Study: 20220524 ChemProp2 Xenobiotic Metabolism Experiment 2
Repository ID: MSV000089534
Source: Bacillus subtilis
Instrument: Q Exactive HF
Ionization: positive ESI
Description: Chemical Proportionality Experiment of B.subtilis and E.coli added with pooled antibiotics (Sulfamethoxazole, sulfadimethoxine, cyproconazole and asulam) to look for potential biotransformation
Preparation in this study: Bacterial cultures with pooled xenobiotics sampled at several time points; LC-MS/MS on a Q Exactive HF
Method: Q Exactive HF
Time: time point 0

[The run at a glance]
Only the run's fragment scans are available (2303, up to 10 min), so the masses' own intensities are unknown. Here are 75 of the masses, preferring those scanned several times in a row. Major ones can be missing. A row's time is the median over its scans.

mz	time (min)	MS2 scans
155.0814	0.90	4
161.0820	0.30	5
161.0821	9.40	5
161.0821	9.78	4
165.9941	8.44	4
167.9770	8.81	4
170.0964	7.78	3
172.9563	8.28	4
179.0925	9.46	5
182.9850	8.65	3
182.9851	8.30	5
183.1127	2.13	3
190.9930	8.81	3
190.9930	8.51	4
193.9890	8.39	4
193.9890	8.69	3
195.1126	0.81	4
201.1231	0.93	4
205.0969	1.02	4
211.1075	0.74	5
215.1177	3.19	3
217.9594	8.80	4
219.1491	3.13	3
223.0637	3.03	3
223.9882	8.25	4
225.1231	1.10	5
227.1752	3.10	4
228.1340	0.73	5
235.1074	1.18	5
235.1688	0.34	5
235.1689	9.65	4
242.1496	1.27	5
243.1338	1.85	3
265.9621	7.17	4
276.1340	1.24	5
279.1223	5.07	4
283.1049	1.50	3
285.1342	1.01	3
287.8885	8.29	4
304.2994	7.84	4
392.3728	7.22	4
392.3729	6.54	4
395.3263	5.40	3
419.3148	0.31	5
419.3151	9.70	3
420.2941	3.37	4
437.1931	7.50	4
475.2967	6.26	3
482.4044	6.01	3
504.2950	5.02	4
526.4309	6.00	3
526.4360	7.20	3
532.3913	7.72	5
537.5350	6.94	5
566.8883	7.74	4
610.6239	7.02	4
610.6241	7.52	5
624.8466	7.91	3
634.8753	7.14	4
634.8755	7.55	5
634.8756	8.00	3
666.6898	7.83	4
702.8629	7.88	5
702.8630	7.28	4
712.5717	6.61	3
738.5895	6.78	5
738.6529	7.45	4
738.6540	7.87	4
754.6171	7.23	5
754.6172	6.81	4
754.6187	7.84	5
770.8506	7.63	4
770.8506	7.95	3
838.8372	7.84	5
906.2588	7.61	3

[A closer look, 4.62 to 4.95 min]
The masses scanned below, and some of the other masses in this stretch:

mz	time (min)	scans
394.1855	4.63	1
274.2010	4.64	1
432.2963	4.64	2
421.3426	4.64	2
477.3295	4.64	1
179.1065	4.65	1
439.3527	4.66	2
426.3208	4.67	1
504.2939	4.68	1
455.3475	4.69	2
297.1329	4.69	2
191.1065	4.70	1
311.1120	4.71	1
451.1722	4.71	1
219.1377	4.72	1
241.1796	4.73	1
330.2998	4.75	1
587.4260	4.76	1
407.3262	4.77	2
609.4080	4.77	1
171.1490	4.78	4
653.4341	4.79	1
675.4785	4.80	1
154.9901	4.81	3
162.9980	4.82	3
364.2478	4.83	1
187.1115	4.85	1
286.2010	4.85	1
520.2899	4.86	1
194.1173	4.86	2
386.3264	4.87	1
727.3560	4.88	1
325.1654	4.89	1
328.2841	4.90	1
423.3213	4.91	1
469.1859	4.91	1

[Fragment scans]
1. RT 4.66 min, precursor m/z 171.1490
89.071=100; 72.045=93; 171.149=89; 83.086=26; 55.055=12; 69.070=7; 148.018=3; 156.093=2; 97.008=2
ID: C9H19N2O+; most likely C9H18N2O as [M+H]+. No structure assigned.
Annotated peaks:
- 55.055 = C4H7+
- 69.070 = C5H9+
- 72.045 = C3H6NO+
- 83.086 = C6H11+
- 89.071 = C3H9N2O+
- 171.149 = C9H19N2O+ (precursor)
Structure candidates for C9H18N2O [M+H]+, most likely first:
- 3-Cyclohexyl-1,1-dimethylurea, CN(C)C(=O)NC1CCCCC1: 28%
- something else: 72%

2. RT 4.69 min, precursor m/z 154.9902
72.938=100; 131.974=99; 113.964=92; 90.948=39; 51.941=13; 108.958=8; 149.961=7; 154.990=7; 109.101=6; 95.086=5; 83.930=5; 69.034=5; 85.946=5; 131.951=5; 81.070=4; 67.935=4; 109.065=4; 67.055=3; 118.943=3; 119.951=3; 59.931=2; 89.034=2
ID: Reads as inorganic or metal-containing ion.

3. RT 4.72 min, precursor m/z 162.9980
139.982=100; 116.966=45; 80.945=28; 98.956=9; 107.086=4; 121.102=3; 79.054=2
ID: Reads as inorganic or metal-containing ion.

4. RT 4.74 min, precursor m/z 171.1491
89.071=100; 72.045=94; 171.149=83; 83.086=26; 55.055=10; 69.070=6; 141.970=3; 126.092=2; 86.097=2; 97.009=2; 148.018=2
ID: C9H19N2O+; most likely C9H18N2O as [M+H]+. No structure assigned.
Annotated peaks:
- 55.055 = C4H7+
- 69.070 = C5H9+
- 72.045 = C3H6NO+
- 83.086 = C6H11+
- 89.071 = C3H9N2O+
- 171.149 = C9H19N2O+ (precursor)
Structure candidates for C9H18N2O [M+H]+, most likely first:
- 3-Cyclohexyl-1,1-dimethylurea, CN(C)C(=O)NC1CCCCC1: 28%
- something else: 72%

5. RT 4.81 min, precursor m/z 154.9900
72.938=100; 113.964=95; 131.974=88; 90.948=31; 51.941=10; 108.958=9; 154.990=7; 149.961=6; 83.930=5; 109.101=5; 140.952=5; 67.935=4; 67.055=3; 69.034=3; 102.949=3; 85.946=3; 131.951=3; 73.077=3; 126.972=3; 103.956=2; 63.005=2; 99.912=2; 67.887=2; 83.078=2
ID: Reads as inorganic or metal-containing ion.

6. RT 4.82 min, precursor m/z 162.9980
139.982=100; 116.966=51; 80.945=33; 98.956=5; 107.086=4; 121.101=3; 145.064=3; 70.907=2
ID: Reads as inorganic or metal-containing ion.

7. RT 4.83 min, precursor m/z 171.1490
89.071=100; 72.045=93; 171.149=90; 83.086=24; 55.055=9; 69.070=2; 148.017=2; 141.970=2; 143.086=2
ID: C9H19N2O+; most likely C9H18N2O as [M+H]+. No structure assigned.
Annotated peaks:
- 55.055 = C4H7+
- 72.045 = C3H6NO+
- 83.086 = C6H11+
- 89.071 = C3H9N2O+
- 171.149 = C9H19N2O+ (precursor)
Structure candidates for C9H18N2O [M+H]+, most likely first:
- 3-Cyclohexyl-1,1-dimethylurea, CN(C)C(=O)NC1CCCCC1: 28%
- something else: 72%

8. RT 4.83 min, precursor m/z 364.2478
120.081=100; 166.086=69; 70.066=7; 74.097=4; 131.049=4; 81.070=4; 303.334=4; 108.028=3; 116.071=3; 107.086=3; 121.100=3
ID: C21H34NO4+; most likely C21H33NO4 as [M+H]+. No structure assigned.
Annotated peaks:
- 70.066 = C4H8N+
- 74.097 = C4H12N+
- 120.081 = C8H10N+
- 131.049 = C9H7O+
- 166.086 = C9H12NO2+
Structure candidates for C21H33NO4 [M+H]+, most likely first:
- 2-(12-hydroxydodecanoylamino)-3-phenylpropanoic acid, O=C(CCCCCCCCCCCO)NC(Cc1ccccc1)C(=O)O: 16%
- something else: 84%

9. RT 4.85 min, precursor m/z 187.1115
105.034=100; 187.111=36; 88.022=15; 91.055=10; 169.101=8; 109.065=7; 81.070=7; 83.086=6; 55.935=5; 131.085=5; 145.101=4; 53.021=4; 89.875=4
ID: Composition C13H15O+; not identified further.
Annotated peaks:
- 81.070 = C6H9+
- 83.086 = C6H11+
- 91.055 = C7H7+
- 105.034 = C7H5O+
- 109.065 = C7H9O+
- 131.085 = C10H11+
- 145.101 = C11H13+
- 169.101 = C13H13+
- 187.111 = C13H15O+ (precursor)

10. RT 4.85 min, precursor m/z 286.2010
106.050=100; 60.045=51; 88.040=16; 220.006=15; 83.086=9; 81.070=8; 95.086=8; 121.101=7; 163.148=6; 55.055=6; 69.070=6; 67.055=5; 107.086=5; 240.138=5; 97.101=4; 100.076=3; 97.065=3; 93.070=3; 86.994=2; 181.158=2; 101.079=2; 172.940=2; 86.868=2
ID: Composition C15H28NO4+; not identified further. Likely class: Carboxylic acids and derivatives.
Annotated peaks:
- 55.055 = C4H7+
- 60.045 = C2H6NO+
- 67.055 = C5H7+
- 69.070 = C5H9+
- 81.070 = C6H9+
- 83.086 = C6H11+
- 88.040 = C3H6NO2+
- 95.086 = C7H11+
- 97.101 = C7H13+
- 106.050 = C3H8NO3+
- 107.086 = C8H11+
- 121.101 = C9H13+
- 163.148 = C12H19+

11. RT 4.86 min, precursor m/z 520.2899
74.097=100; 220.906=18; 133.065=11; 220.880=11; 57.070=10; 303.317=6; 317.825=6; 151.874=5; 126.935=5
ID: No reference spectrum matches. Ranked ion formulas (unconfirmed): C28H42NO8+, score 0.22. Low-mass fragments fit 74.097 C4H12N+.

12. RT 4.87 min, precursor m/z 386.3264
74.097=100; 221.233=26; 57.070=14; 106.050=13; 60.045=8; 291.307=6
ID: Composition C22H44NO4+; not identified further. Likely class: Carboxylic acids and derivatives.
Annotated peaks:
- 57.070 = C4H9+
- 60.045 = C2H6NO+
- 74.097 = C4H12N+
- 106.050 = C3H8NO3+

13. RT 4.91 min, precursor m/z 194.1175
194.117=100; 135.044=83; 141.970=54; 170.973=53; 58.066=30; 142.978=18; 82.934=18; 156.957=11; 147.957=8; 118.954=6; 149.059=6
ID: Composition C11H16NO2+; not identified further. A better scan would help confirm this.

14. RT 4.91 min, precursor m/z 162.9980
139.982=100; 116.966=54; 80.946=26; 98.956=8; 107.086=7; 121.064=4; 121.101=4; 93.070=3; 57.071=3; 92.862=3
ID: Reads as inorganic or metal-containing ion.

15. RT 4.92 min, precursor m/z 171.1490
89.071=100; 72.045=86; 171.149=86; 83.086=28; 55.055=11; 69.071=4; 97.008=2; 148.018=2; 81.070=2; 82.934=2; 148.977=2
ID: C9H19N2O+; most likely C9H18N2O as [M+H]+. No structure assigned.
Annotated peaks:
- 55.055 = C4H7+
- 72.045 = C3H6NO+
- 83.086 = C6H11+
- 89.071 = C3H9N2O+
- 171.149 = C9H19N2O+ (precursor)
Structure candidates for C9H18N2O [M+H]+, most likely first:
- 3-Cyclohexyl-1,1-dimethylurea, CN(C)C(=O)NC1CCCCC1: 28%
- something else: 72%

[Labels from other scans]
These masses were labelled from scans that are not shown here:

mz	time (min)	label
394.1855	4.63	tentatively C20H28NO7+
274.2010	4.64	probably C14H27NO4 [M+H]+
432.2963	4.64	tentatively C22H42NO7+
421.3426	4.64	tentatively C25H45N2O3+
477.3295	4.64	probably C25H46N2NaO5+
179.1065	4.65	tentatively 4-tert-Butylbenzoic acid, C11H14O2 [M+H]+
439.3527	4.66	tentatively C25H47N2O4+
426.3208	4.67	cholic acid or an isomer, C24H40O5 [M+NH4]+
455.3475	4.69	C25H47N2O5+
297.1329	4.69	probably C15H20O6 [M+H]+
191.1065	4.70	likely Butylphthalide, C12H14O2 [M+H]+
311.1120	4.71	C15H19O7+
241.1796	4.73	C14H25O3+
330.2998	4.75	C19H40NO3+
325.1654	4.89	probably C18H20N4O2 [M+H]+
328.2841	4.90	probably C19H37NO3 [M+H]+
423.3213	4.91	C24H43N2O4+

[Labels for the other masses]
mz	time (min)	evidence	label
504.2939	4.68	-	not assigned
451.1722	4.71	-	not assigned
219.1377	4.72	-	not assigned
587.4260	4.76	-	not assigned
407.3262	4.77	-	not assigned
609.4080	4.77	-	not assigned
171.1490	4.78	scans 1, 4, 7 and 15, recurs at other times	probably C9H18N2O [M+H]+ (perhaps background, or a peak's tail)
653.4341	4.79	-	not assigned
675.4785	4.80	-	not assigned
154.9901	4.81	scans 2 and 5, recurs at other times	probably an inorganic or metal-containing ion (perhaps background, or a peak's tail)
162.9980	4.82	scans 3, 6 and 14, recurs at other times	probably an inorganic or metal-containing ion (perhaps background, or a peak's tail)
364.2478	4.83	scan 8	probably C21H33NO4 [M+H]+
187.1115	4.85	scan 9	C13H15O+
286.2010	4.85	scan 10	C15H28NO4+
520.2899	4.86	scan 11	not assigned
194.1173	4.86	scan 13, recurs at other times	probably C11H16NO2+ (perhaps background, or a peak's tail)
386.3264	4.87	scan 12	C22H44NO4+
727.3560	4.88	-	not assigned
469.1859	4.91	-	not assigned